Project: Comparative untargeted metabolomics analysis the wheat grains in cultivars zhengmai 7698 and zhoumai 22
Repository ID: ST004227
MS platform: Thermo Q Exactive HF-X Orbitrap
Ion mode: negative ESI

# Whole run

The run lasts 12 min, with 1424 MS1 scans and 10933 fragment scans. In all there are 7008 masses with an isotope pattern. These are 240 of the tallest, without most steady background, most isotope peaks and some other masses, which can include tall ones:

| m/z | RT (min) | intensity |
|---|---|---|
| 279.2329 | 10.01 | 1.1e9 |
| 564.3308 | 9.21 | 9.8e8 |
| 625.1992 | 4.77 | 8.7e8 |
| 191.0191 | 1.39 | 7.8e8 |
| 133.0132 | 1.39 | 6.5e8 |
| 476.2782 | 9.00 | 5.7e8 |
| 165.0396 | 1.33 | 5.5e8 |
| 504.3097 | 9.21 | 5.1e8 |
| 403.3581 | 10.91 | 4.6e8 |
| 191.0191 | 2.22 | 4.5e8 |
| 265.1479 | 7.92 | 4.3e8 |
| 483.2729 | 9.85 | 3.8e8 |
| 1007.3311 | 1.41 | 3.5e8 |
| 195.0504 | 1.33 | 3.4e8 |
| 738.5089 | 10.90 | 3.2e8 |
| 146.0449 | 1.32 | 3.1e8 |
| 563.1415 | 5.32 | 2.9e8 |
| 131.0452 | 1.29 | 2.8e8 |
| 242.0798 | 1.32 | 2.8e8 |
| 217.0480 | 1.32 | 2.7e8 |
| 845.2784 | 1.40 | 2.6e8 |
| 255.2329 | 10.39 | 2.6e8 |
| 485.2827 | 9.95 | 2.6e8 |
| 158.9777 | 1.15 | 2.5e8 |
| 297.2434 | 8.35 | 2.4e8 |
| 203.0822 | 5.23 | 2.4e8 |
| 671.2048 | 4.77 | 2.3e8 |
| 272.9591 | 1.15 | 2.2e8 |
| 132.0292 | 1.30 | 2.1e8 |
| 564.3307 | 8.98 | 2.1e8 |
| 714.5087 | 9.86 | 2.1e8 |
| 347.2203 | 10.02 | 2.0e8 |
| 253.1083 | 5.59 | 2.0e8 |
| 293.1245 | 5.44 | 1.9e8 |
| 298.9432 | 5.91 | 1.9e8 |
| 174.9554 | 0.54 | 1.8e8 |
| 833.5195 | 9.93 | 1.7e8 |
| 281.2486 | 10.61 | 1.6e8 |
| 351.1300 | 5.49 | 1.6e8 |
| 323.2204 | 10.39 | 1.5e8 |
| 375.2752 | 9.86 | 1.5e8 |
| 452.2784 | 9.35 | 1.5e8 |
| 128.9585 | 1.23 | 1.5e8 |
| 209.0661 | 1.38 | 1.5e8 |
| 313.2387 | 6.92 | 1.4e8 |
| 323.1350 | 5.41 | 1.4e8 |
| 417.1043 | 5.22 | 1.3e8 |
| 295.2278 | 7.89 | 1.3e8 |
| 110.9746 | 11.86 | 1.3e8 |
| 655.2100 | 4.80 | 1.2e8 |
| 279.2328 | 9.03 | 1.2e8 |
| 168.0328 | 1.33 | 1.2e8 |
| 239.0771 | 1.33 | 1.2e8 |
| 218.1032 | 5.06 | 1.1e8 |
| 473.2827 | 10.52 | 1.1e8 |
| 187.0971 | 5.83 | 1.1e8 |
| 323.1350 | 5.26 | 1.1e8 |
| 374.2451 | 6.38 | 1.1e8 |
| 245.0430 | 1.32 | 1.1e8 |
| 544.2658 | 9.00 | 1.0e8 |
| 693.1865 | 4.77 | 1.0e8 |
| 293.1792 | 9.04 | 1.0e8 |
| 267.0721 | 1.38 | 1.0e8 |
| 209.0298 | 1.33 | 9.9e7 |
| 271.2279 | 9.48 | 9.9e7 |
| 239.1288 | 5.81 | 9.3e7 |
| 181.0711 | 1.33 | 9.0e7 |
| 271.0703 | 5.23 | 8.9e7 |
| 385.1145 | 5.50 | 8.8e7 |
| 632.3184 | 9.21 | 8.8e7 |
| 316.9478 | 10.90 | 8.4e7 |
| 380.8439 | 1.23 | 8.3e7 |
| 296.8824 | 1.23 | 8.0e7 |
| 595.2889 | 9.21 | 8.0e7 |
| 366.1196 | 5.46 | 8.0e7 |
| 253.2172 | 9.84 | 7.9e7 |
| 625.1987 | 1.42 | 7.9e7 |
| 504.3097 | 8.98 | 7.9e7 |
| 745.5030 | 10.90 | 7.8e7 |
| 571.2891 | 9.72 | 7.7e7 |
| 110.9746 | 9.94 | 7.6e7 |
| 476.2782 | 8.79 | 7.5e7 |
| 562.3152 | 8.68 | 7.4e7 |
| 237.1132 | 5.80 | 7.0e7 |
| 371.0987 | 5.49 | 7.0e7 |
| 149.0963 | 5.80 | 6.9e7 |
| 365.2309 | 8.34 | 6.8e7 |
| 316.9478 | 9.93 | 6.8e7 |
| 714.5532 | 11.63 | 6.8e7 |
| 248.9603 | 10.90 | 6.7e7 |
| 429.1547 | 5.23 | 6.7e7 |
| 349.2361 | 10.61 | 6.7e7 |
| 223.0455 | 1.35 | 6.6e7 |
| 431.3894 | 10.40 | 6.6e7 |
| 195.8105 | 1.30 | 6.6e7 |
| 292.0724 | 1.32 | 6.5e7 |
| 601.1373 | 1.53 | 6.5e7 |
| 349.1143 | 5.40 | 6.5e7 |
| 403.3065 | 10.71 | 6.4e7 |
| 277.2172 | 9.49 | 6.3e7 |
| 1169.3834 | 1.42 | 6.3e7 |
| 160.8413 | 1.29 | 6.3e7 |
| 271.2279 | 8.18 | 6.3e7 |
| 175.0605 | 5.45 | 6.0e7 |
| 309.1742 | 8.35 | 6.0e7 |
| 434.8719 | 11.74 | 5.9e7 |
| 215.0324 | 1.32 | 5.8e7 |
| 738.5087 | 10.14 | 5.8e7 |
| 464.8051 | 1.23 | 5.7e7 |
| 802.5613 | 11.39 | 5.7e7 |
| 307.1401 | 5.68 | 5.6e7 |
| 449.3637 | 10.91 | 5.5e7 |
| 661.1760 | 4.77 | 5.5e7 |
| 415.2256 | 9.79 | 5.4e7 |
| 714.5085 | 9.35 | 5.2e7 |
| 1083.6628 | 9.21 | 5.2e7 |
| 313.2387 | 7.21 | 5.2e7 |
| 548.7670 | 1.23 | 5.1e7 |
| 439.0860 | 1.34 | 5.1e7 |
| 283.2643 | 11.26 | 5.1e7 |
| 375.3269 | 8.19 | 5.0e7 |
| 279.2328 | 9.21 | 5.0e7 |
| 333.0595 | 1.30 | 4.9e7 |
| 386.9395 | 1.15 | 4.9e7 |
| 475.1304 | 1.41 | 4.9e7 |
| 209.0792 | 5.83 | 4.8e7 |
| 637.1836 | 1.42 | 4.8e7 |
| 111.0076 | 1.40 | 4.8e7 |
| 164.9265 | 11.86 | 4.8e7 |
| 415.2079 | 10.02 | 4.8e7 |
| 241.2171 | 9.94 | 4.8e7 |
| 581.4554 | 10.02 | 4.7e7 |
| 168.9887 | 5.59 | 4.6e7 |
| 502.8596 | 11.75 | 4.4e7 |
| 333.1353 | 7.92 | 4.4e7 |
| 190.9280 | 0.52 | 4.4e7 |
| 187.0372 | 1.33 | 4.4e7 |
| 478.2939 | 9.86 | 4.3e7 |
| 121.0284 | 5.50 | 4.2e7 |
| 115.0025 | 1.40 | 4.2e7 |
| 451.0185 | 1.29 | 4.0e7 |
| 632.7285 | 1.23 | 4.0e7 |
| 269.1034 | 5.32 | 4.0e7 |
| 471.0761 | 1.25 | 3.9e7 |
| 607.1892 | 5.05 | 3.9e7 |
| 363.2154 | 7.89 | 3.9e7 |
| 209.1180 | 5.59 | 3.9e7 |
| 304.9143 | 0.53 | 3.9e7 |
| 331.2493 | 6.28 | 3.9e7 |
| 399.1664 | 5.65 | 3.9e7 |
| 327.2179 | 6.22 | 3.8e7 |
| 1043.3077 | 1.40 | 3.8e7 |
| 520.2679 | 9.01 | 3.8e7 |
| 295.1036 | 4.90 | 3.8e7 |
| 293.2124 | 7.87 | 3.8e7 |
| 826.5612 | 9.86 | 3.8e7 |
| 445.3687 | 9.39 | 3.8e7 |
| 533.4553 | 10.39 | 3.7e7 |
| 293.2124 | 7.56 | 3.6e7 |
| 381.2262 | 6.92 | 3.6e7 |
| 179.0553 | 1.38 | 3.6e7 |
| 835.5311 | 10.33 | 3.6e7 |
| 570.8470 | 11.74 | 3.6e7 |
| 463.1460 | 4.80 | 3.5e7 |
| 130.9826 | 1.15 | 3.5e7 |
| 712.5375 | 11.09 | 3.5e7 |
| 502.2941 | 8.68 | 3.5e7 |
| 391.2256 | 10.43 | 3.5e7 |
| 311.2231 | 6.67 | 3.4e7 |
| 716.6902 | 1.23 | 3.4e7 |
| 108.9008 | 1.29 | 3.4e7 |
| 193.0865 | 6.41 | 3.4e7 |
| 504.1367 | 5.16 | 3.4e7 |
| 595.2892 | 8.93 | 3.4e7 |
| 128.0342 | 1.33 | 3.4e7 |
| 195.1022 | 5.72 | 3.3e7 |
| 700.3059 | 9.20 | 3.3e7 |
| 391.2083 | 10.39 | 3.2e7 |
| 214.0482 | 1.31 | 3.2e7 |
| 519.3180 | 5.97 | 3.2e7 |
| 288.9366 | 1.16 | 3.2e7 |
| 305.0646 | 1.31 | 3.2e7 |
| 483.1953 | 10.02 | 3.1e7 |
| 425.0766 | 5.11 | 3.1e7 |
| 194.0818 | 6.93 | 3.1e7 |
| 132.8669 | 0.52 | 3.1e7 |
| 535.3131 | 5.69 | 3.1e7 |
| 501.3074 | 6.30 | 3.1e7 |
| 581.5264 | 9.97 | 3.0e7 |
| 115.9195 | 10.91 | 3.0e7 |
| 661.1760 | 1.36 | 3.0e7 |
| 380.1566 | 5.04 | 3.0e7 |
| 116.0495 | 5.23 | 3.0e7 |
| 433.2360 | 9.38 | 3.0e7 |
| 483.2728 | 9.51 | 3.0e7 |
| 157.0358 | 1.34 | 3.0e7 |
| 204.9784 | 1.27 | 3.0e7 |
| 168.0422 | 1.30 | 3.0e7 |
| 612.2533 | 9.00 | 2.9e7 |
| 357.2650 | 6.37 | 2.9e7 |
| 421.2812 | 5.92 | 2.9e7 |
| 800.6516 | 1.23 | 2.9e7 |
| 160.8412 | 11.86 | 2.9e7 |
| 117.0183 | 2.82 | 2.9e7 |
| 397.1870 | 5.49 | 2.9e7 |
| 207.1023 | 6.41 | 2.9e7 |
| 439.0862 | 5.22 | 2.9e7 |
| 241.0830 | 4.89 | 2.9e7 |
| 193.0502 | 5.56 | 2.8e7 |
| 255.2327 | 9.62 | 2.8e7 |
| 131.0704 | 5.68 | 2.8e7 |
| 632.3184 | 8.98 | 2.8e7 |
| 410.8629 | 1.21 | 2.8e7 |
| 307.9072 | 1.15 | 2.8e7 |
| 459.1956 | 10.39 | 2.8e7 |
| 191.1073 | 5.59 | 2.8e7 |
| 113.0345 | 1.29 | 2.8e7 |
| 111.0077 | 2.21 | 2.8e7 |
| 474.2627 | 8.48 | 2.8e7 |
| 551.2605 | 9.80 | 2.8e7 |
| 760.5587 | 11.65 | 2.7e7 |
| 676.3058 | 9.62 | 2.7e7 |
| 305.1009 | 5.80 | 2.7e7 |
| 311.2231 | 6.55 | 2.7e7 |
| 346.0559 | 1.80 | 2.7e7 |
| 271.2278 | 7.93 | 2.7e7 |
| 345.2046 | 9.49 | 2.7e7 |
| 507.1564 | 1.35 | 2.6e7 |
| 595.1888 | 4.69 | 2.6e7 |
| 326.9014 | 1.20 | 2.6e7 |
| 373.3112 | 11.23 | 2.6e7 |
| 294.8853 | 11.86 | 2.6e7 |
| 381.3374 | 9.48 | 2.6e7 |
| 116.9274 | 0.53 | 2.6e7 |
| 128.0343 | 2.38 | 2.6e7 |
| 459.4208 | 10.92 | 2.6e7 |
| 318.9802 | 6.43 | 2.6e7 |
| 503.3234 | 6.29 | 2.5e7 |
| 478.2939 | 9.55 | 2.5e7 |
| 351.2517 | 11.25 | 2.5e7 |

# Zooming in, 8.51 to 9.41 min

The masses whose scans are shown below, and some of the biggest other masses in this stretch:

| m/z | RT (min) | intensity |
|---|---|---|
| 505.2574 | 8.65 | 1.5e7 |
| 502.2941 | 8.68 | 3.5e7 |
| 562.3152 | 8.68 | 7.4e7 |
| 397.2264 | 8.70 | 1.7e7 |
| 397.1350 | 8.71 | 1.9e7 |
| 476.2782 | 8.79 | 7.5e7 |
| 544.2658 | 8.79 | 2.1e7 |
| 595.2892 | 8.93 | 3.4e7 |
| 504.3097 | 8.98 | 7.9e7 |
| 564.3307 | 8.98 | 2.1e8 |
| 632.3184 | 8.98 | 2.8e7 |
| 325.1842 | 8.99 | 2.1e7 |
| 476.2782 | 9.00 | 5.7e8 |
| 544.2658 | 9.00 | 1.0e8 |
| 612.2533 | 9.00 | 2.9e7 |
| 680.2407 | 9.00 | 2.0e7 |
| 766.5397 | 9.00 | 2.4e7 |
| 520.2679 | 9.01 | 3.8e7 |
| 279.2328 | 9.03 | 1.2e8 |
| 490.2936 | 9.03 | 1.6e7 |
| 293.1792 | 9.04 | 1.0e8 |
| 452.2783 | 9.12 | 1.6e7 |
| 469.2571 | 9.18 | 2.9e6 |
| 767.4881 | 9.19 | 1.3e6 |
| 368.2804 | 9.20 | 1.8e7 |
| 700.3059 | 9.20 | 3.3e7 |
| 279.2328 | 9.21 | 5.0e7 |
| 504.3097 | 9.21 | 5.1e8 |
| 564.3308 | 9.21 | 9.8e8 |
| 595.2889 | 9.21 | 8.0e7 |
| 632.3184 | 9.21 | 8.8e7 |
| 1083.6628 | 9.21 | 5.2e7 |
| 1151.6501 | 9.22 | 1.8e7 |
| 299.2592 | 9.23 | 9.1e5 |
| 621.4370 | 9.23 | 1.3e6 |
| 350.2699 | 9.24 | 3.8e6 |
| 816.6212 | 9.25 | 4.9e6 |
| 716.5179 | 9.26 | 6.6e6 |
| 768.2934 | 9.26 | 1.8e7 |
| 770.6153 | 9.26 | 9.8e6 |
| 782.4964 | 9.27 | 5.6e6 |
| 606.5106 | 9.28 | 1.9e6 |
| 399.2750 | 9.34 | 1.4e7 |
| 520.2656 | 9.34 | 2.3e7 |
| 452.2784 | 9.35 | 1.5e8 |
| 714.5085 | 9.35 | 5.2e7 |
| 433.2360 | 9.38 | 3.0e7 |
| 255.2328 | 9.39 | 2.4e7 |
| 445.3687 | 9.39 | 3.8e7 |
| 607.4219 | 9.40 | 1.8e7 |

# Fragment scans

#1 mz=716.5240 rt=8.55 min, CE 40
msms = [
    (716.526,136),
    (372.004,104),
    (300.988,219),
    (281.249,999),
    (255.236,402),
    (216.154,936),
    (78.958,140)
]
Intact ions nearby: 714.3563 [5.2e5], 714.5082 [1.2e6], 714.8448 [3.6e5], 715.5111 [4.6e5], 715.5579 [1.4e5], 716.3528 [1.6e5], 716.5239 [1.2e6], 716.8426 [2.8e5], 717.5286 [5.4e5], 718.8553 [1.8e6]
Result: Ion formula probably C39H75NO8P-.

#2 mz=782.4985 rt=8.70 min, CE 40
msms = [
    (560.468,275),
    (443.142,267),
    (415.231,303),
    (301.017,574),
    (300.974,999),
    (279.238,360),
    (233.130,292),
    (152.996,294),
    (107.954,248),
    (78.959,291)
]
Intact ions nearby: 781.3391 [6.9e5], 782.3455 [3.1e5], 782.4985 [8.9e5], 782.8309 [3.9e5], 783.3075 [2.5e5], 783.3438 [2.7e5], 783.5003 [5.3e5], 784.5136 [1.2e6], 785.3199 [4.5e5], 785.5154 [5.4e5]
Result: Ion formula probably C42H73NO10P-.

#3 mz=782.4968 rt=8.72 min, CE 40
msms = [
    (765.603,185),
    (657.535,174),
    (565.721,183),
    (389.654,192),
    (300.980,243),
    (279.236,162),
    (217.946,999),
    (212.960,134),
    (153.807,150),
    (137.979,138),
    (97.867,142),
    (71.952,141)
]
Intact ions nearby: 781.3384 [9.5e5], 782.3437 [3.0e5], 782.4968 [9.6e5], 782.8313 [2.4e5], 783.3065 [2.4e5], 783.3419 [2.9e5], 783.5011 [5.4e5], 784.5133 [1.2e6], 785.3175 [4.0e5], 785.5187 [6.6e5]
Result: Ion formula probably C42H73NO10P-. A better scan would help confirm this.

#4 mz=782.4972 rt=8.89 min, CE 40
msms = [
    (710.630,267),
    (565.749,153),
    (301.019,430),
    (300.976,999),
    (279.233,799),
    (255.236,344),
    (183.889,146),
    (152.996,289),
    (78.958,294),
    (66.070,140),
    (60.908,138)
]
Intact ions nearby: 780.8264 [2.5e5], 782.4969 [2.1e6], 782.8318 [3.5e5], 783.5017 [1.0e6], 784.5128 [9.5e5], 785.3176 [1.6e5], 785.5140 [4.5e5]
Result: Ion formula probably C42H73NO10P-.

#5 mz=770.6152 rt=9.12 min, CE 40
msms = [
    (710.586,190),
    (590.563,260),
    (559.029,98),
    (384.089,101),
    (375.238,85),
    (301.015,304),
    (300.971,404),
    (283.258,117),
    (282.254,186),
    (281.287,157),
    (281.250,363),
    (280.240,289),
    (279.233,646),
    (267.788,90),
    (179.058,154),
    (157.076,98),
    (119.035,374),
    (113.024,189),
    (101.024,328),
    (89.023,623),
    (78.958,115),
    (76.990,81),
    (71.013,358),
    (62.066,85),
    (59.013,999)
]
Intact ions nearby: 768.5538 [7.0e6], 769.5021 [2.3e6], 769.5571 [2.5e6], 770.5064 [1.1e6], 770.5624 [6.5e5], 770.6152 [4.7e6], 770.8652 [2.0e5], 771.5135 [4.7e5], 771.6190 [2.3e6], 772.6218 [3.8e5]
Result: Probably HexCer 38:1;O3, C44H85NO9, as [M-H]-.
Peaks: 59.013 = C2H3O2-; 71.013 = C3H3O2-; 89.023 = C3H5O3-; 101.024 = C4H5O3-; 113.024 = C5H5O3-; 119.035 = C4H7O4-; 179.058 = C9H9NO3-•; 375.238 = C19H35O7-; 590.563 = C42H72N-

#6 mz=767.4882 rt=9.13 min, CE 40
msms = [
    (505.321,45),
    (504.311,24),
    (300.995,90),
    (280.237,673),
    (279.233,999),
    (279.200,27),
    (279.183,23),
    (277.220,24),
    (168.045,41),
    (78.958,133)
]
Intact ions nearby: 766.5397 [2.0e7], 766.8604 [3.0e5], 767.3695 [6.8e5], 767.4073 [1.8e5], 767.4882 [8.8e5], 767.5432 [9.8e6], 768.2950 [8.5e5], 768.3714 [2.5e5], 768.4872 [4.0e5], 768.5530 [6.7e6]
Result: Composition C42H72O10P-; not identified further. The spectrum may be mixed.

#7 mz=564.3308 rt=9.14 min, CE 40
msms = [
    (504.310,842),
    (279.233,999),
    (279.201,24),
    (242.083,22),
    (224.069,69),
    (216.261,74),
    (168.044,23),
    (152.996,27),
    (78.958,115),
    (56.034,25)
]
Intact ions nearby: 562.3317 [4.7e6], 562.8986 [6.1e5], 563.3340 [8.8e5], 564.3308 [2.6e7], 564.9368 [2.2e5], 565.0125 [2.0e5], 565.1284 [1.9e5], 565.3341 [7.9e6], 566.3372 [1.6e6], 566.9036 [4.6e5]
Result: LPC 18:2, C26H50NO7P, [M+HCOO]-; lysophosphatidylcholine by its class-specific fragments.
Peaks: 78.958 = O3P-; 224.069 = C7H15NO5P-

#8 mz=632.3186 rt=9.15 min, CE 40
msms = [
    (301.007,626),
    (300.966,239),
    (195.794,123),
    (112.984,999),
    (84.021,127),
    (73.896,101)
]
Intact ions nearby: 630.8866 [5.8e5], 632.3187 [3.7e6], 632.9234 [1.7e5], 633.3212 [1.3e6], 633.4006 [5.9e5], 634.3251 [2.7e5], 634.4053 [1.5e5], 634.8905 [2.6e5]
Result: Comes out with scan 7, and together they fit one molecule, C26H50NO7P, as [M+HCOO]- there and [M+HCOO+HCOONa]- here. The ion is then C28H52NNaO11P-.
Peaks: 112.984 = C2H2NaO4-; 301.007 = C9H11NaO8P-

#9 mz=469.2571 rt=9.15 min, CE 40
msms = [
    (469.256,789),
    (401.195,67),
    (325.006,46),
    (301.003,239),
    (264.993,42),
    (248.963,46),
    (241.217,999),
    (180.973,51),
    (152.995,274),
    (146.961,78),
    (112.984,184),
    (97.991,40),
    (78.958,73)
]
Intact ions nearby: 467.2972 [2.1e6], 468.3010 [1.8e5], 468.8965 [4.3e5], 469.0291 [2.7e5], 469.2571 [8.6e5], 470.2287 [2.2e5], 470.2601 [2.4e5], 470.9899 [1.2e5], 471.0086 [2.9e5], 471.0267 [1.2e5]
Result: Composition C21H42O9P-; not identified further. A better scan would help confirm this.

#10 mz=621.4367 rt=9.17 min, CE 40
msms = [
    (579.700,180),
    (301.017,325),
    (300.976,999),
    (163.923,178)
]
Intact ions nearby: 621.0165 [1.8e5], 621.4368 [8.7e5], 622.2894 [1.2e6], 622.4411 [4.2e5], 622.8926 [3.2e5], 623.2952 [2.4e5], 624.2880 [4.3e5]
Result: Ion formula probably C36H61O8-. A better scan would help confirm this. Some main peaks are unassigned, so the spectrum may be mixed.

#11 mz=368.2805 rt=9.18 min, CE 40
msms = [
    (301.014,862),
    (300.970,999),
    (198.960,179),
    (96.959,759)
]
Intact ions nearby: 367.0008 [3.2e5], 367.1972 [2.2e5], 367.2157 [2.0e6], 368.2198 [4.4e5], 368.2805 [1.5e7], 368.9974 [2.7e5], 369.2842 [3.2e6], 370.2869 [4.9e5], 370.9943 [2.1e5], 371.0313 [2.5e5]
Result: Ion formula probably C21H38NO4-. This ion alone may not settle the call. Some main peaks are unassigned, so the spectrum may be mixed.

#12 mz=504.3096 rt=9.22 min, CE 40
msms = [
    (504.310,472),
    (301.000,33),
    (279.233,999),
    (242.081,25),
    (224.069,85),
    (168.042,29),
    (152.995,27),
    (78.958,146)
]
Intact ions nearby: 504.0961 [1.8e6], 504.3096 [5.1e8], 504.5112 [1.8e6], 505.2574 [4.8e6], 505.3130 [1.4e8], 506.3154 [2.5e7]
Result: Composition C25H47NO7P-; not identified further. This ion alone may not settle the call.

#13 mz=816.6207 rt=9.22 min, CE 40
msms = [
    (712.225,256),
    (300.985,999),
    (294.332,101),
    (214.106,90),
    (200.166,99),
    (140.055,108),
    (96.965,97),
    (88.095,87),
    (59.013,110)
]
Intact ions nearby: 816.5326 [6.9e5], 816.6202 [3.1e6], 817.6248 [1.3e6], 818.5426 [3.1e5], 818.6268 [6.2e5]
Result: Elutes with scan 5, and together they fit one molecule, C44H85NO9, as [M-H]- there and [M+HCOO]- here. The ion is then C45H86NO11-.

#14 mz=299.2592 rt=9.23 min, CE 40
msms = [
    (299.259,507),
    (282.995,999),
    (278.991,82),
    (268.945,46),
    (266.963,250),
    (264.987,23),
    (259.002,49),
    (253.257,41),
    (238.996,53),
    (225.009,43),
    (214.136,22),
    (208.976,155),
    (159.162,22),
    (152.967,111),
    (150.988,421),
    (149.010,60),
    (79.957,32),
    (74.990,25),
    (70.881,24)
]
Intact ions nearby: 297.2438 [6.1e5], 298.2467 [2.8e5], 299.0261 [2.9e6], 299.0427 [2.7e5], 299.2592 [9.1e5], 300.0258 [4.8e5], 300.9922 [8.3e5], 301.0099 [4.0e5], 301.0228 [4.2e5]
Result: Ion formula probably C18H35O3-. This ion alone may not settle the call. The spectrum may be mixed.

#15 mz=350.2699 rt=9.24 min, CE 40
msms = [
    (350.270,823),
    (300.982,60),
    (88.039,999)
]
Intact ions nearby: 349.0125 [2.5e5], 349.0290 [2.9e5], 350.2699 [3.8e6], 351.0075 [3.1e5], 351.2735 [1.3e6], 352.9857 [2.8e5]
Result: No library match. Candidate ion formulas, none certain: C21H36NO3-, score 0.86. If right, neutral C21H37NO3, [M-H]-.

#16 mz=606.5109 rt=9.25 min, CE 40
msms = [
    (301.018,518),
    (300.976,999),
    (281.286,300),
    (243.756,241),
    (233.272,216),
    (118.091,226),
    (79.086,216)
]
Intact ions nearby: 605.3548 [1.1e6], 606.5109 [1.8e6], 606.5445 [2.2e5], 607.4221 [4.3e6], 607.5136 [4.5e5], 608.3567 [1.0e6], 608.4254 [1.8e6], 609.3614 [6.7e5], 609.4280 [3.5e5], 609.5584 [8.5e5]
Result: Ion formula probably C37H68NO5-. A better scan would help confirm this. Some main peaks are unassigned, so the spectrum may be mixed.

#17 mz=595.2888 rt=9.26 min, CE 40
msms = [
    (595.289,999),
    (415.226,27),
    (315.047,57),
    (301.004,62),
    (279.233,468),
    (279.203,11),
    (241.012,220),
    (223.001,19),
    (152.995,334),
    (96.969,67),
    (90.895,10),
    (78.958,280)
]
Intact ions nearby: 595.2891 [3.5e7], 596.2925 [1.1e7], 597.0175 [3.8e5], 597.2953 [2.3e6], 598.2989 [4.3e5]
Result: Fragments are those of a lysophosphatidylinositol. Mass fits LPI 18:2, C27H49O12P, as [M-H]-. Double-bond position and branching are not determined.
Peaks: 78.958 = O3P-; 96.969 = H2O4P-; 152.995 = C3H6O5P-; 315.047 = C9H16O10P-; 595.289 = C27H48O12P- precursor

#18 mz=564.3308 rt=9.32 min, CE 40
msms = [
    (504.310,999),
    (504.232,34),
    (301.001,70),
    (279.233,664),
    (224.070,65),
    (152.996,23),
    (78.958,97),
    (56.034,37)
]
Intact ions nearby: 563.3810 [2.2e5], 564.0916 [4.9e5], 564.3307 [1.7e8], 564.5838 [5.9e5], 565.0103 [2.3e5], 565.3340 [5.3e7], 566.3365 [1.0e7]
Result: [M+HCOO]- of LPC 18:2, C26H50NO7P (rule-based lipid annotation).
Peaks: 78.958 = O3P-; 224.070 = C14H10NO2-

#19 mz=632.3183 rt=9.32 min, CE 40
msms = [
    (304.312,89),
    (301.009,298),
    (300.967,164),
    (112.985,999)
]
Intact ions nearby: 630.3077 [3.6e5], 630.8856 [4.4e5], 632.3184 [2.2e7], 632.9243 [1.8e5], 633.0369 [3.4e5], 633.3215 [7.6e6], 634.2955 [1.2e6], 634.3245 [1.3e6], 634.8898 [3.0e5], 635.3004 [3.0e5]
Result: Elutes with scan 7, and together they fit one molecule, C26H50NO7P, as [M+HCOO]- there and [M+HCOO+HCOONa]- here. So this ion is probably C28H52NNaO11P-.
Peaks: 112.985 = C2H2NaO4-

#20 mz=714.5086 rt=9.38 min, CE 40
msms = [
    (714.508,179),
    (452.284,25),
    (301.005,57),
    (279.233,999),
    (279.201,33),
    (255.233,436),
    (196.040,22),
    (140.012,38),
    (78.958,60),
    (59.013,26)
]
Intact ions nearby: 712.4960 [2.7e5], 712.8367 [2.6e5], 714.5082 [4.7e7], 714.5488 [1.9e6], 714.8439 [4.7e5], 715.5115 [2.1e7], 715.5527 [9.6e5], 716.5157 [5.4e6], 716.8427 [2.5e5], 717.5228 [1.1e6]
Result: [M-H]- of PE 16:0_18:2, C39H74NO8P (rule-based lipid annotation).
Peaks: 78.958 = O3P-; 714.508 = C39H73NO8P- precursor

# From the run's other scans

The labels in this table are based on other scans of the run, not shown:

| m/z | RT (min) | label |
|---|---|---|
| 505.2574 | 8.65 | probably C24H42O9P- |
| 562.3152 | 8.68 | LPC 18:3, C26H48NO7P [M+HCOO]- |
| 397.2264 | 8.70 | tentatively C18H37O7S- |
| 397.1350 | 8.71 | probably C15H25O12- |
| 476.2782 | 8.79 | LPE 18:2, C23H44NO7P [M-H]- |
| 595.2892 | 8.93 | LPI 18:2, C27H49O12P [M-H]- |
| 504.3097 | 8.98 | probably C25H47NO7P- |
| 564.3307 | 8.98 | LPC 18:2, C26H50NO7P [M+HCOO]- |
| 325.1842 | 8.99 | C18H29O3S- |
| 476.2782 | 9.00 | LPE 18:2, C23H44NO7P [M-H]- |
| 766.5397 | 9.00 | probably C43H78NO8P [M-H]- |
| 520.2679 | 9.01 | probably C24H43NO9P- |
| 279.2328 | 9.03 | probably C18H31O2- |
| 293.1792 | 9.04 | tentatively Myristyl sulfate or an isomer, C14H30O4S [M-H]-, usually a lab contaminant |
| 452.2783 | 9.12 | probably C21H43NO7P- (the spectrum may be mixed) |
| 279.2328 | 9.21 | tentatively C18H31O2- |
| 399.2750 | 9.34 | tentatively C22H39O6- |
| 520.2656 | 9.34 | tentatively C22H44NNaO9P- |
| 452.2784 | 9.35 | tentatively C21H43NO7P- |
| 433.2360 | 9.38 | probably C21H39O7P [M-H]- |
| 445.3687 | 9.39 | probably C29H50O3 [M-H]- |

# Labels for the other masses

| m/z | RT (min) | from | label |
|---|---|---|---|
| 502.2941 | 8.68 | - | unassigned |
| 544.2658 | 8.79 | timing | probably [M-H+HCOONa]- of the molecule that gives 476.2782 (LPE 18:2) |
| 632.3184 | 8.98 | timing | probably [M+HCOO+HCOONa]- of the molecule that gives 564.3307 (LPC 18:2) |
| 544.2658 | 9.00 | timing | probably [M-H+HCOONa]- of the molecule that gives 476.2782 (LPE 18:2) |
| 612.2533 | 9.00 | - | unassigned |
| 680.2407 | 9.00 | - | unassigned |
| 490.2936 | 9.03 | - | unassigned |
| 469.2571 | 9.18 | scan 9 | probably C21H42O9P- |
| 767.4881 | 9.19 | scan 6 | probably C42H72O10P- (the spectrum may be mixed) |
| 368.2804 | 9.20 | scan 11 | tentatively C21H38NO4- (the spectrum may be mixed) |
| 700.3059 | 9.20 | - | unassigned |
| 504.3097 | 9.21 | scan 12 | probably C25H47NO7P- |
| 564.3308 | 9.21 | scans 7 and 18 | LPC 18:2, C26H50NO7P [M+HCOO]- |
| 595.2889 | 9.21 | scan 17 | LPI 18:2, C27H49O12P [M-H]- |
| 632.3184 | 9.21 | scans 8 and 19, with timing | probably [M+HCOO+HCOONa]- of the molecule that gives 564.3308 (LPC 18:2) |
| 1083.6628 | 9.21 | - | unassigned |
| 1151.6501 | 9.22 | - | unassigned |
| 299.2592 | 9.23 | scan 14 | tentatively C18H35O3- (the spectrum may be mixed) |
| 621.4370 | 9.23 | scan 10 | tentatively C36H61O8- (the spectrum may be mixed) |
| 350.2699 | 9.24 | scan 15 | unassigned |
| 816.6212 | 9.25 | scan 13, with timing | probably [M+HCOO]- of the molecule that gives 770.6153 (likely HexCer 38:1;O3) |
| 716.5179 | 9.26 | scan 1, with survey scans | probably an isotope peak of 714.5085, and not the ion that its scan alone suggests |
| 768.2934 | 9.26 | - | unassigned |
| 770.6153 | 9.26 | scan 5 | likely HexCer 38:1;O3, C44H85NO9 [M-H]- |
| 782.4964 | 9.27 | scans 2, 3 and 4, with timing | tentatively C42H73NO10P-, though it may just be [M-H+HCOONa]- of the molecule that gives 714.5085 (PE 16:0_18:2) |
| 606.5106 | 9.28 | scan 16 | tentatively C37H68NO5- (the spectrum may be mixed) |
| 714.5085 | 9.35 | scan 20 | PE 16:0_18:2, C39H74NO8P [M-H]- |
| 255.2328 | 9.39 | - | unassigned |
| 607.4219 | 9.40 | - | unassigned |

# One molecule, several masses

- At 8.79 min, 2 masses probably come from one molecule, LPE 18:2 (C23H44NO7P): 476.2782 [M-H]- and 544.2658 [M-H+HCOONa]-.
- At 8.98 min, 2 masses probably come from one molecule, LPC 18:2 (C26H50NO7P): 564.3307 [M+HCOO]- and 632.3184 [M+HCOO+HCOONa]-.
- At 9.00 min, 2 masses probably come from one molecule, LPE 18:2 (C23H44NO7P): 476.2782 [M-H]- and 544.2658 [M-H+HCOONa]-.
- At 9.21 min, 2 masses probably come from one molecule, LPC 18:2 (C26H50NO7P): 564.3308 [M+HCOO]- and 632.3184 [M+HCOO+HCOONa]-.
- At 9.26 min, 2 masses probably come from one molecule, likely HexCer 38:1;O3 (C44H85NO9): 770.6153 [M-H]- and 816.6212 [M+HCOO]-.